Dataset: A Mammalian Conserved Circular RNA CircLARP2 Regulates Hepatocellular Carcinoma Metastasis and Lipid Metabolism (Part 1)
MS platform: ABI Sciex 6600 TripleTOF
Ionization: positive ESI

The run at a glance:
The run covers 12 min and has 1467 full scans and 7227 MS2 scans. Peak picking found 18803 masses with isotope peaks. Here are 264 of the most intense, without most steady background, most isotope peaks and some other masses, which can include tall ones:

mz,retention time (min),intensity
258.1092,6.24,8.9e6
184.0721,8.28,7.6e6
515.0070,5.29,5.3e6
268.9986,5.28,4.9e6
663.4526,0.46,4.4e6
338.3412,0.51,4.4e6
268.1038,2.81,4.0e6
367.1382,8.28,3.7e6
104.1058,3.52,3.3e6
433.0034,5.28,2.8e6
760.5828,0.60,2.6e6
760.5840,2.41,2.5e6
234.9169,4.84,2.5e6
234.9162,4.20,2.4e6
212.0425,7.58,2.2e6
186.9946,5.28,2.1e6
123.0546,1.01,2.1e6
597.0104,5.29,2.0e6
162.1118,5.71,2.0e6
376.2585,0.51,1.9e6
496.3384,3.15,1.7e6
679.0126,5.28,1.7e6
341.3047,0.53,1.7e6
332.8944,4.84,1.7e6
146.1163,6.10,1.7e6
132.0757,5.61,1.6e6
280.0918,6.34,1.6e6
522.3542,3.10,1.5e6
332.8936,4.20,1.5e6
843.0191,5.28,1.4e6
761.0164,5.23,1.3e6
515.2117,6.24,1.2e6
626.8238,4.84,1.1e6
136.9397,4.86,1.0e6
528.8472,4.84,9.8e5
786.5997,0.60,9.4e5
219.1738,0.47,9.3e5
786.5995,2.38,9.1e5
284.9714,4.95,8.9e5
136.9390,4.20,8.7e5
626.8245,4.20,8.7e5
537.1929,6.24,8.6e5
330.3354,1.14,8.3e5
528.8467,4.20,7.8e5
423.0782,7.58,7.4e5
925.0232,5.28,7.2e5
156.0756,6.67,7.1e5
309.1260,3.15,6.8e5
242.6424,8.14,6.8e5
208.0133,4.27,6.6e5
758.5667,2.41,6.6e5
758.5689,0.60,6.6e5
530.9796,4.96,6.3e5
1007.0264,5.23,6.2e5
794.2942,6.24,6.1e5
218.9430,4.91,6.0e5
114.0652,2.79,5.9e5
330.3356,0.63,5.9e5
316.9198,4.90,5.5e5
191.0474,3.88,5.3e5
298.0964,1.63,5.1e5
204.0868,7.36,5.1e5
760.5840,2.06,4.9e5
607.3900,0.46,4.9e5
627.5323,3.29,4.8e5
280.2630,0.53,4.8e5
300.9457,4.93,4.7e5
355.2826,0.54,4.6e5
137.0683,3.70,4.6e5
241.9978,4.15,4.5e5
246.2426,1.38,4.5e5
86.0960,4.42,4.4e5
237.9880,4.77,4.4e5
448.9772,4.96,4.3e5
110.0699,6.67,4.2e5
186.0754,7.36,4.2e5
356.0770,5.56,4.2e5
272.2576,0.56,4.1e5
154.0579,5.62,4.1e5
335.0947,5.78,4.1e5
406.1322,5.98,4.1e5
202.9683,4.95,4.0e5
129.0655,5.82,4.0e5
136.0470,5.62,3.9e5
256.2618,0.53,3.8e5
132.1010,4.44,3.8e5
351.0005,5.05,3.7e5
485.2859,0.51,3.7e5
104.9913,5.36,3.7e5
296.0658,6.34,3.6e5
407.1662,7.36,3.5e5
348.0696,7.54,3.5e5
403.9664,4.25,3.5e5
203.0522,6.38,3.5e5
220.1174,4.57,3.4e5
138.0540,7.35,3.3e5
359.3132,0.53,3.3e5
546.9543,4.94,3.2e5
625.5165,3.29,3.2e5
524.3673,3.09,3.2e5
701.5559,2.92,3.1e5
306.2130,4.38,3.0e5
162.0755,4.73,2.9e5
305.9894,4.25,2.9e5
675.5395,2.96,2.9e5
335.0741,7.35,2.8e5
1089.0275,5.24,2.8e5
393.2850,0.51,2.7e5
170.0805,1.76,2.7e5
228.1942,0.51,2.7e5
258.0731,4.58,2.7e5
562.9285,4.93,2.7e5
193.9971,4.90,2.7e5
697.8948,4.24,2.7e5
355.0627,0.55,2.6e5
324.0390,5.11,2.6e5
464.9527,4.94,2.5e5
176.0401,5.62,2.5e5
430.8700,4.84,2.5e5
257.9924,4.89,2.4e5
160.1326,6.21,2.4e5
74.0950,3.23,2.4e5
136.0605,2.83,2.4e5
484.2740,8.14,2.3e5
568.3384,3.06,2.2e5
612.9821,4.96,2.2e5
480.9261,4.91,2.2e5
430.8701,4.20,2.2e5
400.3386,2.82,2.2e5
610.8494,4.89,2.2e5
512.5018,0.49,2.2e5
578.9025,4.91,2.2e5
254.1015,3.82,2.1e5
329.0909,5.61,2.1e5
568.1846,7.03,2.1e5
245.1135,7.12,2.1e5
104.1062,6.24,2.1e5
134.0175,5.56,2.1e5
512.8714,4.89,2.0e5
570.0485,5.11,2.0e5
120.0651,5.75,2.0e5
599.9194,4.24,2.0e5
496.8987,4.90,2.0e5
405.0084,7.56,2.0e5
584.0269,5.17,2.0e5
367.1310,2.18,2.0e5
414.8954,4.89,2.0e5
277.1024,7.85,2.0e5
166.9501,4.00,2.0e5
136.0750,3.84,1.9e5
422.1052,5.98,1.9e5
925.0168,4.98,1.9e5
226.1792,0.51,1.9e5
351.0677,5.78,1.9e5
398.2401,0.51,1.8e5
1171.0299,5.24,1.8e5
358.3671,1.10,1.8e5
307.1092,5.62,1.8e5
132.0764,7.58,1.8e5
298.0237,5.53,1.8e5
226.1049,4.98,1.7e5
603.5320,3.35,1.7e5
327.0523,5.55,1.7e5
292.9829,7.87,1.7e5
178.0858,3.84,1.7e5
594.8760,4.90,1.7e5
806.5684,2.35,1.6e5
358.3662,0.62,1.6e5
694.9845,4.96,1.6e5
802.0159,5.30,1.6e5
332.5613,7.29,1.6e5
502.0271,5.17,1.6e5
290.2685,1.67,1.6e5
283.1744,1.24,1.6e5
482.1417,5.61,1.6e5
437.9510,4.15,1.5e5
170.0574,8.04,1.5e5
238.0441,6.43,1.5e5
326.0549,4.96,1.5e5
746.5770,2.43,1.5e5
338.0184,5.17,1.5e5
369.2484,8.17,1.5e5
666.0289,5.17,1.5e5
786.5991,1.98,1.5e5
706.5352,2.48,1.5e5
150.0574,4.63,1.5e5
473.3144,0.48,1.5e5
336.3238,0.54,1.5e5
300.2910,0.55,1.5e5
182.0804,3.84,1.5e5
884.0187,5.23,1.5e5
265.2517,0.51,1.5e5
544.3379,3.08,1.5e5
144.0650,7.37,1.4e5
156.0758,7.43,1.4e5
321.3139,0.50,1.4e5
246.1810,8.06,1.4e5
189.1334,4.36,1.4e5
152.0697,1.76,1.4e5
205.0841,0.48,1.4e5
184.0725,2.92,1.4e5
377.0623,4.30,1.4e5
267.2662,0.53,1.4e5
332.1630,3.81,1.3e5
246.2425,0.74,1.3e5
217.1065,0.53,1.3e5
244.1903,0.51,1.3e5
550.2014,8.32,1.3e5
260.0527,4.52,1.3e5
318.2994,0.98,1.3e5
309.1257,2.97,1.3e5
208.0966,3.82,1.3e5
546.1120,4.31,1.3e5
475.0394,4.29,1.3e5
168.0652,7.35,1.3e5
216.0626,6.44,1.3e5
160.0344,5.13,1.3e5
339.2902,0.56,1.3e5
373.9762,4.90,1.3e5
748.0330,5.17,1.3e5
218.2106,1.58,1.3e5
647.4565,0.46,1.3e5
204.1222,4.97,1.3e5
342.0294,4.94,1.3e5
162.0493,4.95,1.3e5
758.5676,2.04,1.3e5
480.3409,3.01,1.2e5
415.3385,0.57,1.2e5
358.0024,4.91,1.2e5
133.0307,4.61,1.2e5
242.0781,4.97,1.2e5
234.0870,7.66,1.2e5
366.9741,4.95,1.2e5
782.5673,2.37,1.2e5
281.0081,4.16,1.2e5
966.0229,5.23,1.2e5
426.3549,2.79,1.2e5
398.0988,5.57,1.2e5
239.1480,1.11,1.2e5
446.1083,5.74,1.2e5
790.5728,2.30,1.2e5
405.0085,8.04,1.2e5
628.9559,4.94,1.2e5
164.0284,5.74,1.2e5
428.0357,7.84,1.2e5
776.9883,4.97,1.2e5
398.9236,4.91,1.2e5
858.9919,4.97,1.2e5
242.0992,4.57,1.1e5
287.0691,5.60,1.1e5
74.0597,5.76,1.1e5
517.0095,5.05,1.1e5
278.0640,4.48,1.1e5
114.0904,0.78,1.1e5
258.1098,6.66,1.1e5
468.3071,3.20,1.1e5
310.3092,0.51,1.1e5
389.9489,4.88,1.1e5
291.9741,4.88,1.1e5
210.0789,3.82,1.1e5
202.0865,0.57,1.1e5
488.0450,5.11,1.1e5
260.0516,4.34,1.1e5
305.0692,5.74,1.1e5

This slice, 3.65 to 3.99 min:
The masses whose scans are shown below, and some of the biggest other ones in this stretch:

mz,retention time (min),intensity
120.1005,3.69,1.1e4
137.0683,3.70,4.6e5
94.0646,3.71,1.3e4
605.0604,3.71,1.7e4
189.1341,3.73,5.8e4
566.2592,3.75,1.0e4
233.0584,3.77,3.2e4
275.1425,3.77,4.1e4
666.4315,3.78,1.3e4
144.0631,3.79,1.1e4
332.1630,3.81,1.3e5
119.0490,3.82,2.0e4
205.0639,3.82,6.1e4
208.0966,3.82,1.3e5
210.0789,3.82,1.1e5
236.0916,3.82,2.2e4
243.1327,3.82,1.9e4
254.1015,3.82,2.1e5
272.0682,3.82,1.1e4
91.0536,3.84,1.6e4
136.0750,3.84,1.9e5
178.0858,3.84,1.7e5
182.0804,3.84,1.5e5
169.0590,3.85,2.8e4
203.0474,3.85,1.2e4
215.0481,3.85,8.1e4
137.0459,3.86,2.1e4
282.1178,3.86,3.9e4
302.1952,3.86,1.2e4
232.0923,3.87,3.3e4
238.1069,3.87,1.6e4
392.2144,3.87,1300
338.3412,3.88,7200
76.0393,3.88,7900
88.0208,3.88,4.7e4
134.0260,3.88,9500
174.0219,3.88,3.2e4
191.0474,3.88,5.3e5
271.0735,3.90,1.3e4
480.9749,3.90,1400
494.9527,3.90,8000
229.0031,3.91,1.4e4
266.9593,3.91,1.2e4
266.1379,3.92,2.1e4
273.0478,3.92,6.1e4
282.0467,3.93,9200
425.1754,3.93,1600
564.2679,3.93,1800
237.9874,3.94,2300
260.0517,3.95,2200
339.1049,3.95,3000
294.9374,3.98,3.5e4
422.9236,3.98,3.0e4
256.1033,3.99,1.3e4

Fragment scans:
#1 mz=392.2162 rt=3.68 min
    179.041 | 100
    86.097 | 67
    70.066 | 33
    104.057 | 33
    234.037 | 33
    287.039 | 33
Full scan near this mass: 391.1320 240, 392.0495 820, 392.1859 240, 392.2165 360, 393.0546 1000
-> Ion formula probably C18H31N3NaO5+. Another ion of the same compound would help confirm this. Estimated probability 0.70. The spectrum may be mixed.
Peak assignments:
  234.037: C9H9NNaO5+
  179.041: C6H8N2NaO3+
  86.097: C5H12N+
  70.066: C4H8N+

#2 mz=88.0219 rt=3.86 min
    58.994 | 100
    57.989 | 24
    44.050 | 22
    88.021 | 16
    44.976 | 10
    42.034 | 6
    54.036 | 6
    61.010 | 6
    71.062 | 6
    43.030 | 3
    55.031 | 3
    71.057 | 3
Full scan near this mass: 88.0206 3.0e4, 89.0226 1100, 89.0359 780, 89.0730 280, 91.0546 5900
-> The ion is C3H6NS+. May be an in-source fragment. Estimated probability 0.97.
Peak assignments:
  88.021: C3H6NS+ (precursor)
  61.010: C2H5S+
  58.994: C2H3S+
  44.050: C2H6N+
  42.034: C2H4N+

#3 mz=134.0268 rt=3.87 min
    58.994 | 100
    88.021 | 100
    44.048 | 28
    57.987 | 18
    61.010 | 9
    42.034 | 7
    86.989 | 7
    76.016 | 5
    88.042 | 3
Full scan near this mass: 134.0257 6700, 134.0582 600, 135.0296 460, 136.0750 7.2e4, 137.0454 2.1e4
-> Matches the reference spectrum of Thiazolidine-4-carboxylic acid. Formula C4H7NO2S, ion [M+H]+, structure C(=O)(O)C1CSCN1. (Organic acids and derivatives / Carboxylic acids and derivatives).
Peak assignments:
  88.021: C3H6NS+
  86.989: C3H3OS+
  61.010: C2H5S+
  58.994: C2H3S+
  42.034: C2H4N+

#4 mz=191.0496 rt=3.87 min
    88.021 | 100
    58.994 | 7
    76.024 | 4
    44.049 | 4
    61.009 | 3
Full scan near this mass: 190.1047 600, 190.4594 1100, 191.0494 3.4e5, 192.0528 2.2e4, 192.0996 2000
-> C6H11N2O3S+; most likely C6H10N2O3S as [M+H]+. No structure assigned. Estimated probability 0.99. Class: Carboxylic acids and derivatives.
Possible structures for C6H10N2O3S [M+H]+ (probability):
  2-[[(4R)-1,3-thiazolidine-4-carbonyl]amino]acetic acid, O=C(O)CNC(=O)C1CSCN1 (in silico) 0.13
  other 0.87
Peak assignments:
  88.021: C3H6NS+
  58.994: C2H3S+

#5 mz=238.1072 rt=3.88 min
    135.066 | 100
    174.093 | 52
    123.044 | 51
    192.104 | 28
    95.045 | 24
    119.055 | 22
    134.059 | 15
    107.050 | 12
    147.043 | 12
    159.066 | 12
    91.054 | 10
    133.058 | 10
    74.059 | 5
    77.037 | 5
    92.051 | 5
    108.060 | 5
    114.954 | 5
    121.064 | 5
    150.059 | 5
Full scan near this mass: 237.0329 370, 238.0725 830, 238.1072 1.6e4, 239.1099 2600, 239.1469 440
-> C12H16NO4+; most likely C12H15NO4 as [M+H]+. No structure assigned. Estimated probability 0.86.
Peak assignments:
  159.066: C7H11O4+
  147.043: C9H7O2+
  135.066: C5H11O4+
  134.059: C8H8NO+
  123.044: C7H7O2+
  121.064: C8H9O+
  107.050: C7H7O+
  91.054: C7H7+
  74.059: C3H8NO+

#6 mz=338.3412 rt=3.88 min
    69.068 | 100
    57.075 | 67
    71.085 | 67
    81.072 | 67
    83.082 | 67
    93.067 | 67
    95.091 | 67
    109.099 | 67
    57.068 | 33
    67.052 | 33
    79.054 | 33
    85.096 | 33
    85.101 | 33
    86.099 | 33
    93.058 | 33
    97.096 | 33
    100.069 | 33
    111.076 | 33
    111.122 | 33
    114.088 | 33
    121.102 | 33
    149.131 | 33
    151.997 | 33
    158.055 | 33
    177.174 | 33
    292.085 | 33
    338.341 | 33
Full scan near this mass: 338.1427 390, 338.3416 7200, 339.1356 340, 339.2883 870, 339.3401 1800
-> Ion formula probably C22H44NO+. Much of the strong signal is not assigned to this ion.

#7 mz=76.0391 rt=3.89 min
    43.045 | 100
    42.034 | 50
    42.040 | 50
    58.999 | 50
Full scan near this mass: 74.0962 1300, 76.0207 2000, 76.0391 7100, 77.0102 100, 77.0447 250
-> The ion is C2H6NO2+. Much of the strong signal is not assigned to this ion.

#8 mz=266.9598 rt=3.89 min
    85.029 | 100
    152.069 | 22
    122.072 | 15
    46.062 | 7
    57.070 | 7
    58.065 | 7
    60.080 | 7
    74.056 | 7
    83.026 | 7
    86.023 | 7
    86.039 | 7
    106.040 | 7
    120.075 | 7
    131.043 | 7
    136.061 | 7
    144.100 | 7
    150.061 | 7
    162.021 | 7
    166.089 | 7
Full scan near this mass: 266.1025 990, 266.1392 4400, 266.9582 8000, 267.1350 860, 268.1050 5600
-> Small ions: 60.080 C3H10N+, 58.065 C3H8N+, 57.070 C4H9+. No confident formula. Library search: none.

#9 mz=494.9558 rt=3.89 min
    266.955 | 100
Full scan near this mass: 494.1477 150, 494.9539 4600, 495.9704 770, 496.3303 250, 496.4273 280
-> Likely inorganic or metal-containing ion. Estimated probability 0.65.

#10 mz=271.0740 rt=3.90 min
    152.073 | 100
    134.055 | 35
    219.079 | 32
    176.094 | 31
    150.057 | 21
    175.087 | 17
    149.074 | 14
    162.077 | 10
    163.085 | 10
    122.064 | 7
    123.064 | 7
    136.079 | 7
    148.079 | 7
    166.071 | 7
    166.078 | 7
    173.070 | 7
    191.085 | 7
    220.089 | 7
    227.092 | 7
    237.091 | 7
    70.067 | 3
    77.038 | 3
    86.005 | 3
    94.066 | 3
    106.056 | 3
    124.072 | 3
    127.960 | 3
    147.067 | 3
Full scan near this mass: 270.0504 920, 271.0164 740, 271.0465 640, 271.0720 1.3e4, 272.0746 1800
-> The ion is C11H15N2O4S+.

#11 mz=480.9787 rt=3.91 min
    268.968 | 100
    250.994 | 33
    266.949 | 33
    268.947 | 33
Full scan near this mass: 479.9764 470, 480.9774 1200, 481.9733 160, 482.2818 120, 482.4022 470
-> Likely inorganic or metal-containing ion. Estimated probability 0.65.

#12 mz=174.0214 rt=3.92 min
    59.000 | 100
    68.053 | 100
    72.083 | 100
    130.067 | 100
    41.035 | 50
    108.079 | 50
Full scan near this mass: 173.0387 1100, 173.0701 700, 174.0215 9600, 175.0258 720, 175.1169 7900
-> The ion is C6H8NO3S+. Another ion of the same compound would help confirm this. Much of the strong signal is not assigned to this ion.

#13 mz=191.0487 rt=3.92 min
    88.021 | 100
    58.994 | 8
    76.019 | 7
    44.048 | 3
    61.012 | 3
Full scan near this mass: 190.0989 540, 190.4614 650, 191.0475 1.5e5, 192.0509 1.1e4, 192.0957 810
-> C6H11N2O3S+; most likely C6H10N2O3S as [M+H]+. No structure assigned. Estimated probability 0.98. Class: Carboxylic acids and derivatives.
Possible structures for C6H10N2O3S [M+H]+ (probability):
  2-[[(4R)-1,3-thiazolidine-4-carbonyl]amino]acetic acid, O=C(O)CNC(=O)C1CSCN1 (in silico) 0.22
  other 0.78
Peak assignments:
  88.021: C3H6NS+
  58.994: C2H3S+

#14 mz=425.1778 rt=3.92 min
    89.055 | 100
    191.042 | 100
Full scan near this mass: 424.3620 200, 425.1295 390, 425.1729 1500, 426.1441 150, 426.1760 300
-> Ion formula probably C17H30KN4O6+. Another ion of the same compound would help confirm this. Estimated probability 0.50.
Peak assignments:
  191.042: C4H12KN2O4+

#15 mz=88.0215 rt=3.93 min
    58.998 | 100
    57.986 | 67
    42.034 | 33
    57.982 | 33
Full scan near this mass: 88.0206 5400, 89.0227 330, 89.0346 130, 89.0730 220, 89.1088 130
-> Comes out with scan 4, whose fragments include this mass, so it may be a piece formed before the scan. Without that clue: Ion formula probably C3H6NS+. May be an in-source fragment. Much of the strong signal is not assigned to this ion.

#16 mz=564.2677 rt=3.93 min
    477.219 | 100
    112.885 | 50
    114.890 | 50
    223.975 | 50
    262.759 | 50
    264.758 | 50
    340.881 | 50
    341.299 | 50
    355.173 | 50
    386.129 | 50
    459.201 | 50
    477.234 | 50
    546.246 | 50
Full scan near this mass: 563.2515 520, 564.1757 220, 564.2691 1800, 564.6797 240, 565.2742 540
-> The ion is C24H48KNO9P+. Another ion of the same compound would help confirm this.

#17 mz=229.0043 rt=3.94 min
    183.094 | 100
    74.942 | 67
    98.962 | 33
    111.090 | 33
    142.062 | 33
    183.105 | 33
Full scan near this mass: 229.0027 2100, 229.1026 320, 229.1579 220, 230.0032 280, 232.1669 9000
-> Elutes with scan 4, and together they fit one molecule, C6H10N2O3S, as [M+H]+ there and [M+K]+ here. So this ion is probably C6H10KN2O3S+.

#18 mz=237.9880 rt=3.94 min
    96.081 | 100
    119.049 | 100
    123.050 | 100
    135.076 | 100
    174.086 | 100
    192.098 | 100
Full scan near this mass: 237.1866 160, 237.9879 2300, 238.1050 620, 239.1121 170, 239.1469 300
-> Ion formula probably C9H5NO5P+. May be an in-source fragment. Much of the strong signal is not assigned to this ion.

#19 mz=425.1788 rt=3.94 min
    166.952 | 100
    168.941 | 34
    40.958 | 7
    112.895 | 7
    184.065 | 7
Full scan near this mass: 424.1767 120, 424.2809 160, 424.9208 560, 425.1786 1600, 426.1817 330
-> The ion is C17H30KN4O6+. Another ion of the same compound would help confirm this. Much of the strong signal is not assigned to this ion.

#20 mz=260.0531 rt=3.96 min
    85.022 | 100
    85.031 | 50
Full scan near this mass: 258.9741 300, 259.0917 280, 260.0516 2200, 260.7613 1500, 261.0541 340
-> The ion is C8H15KNO6+. Another ion of the same compound would help confirm this. Much of the strong signal is not assigned to this ion.

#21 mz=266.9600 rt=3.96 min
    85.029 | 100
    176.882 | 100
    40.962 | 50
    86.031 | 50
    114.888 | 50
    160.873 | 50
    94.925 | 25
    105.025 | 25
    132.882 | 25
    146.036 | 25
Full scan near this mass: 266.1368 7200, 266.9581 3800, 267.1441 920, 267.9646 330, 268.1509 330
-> Likely inorganic or metal-containing ion. Estimated probability 0.65.

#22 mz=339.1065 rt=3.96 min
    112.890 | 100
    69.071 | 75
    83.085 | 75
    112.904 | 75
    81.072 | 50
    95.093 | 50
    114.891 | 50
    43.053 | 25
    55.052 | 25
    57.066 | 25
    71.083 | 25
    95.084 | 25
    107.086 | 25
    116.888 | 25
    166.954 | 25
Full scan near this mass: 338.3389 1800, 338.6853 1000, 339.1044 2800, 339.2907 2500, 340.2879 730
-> Ion formula probably C16H19O8+. This spectrum alone may not be enough to confirm it. Much of the strong signal is not assigned to this ion. The spectrum may be mixed.

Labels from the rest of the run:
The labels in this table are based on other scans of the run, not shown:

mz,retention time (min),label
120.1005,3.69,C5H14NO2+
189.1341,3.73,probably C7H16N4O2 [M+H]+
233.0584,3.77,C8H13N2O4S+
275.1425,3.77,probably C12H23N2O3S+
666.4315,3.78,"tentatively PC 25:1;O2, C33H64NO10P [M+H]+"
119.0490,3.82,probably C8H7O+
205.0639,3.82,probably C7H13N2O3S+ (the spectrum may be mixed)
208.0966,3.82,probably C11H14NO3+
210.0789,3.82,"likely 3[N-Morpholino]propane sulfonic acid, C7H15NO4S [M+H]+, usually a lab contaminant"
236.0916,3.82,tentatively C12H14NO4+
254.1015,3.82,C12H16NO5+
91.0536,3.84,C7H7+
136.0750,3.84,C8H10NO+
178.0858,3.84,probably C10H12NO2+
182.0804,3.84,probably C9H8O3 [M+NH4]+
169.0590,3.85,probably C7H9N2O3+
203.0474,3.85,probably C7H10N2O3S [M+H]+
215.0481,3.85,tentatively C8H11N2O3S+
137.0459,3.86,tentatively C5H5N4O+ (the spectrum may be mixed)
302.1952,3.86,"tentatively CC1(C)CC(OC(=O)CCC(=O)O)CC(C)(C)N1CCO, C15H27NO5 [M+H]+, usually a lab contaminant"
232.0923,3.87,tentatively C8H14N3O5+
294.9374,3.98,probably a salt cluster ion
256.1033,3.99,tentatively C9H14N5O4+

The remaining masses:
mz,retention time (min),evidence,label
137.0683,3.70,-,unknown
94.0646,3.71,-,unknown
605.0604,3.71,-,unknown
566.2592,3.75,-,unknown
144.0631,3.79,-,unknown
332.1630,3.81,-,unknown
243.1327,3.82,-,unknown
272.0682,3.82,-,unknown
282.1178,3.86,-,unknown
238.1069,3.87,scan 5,probably C12H15NO4 [M+H]+
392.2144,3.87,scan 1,tentatively C18H31N3NaO5+ (the spectrum may be mixed)
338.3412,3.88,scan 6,tentatively C22H44NO+ (the spectrum may be mixed)
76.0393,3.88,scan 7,probably C2H6NO2+ (the spectrum may be mixed)
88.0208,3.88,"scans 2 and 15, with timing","C3H6NS+, probably an in-source fragment of the molecule that gives 191.0474 (C6H10N2O3S)"
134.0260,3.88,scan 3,"putatively Thiazolidine-4-carboxylic acid, C4H7NO2S [M+H]+"
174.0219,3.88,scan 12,probably C6H8NO3S+ (the spectrum may be mixed)
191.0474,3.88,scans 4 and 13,probably C6H10N2O3S [M+H]+
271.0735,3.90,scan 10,probably C11H15N2O4S+
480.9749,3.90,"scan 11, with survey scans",probably an isotope peak of 478.9801
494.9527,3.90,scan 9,probably an inorganic or metal-containing ion
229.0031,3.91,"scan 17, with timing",probably [M+K]+ of the molecule that gives 191.0474 (C6H10N2O3S)
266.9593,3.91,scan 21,probably an inorganic or metal-containing ion
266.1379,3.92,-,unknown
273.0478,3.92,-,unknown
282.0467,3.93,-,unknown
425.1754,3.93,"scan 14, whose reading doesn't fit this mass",unknown
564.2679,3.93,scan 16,probably C24H48KNO9P+
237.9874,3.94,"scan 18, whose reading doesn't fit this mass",unknown
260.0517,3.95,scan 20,probably C8H15KNO6+ (the spectrum may be mixed)
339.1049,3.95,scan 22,tentatively C16H19O8+ (the spectrum may be mixed)
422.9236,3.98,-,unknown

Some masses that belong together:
- At 3.88 min, 3 masses probably come from one molecule, C6H10N2O3S: 191.0474 [M+H]+, 229.0031 [M+K]+ and 88.0208 fragment.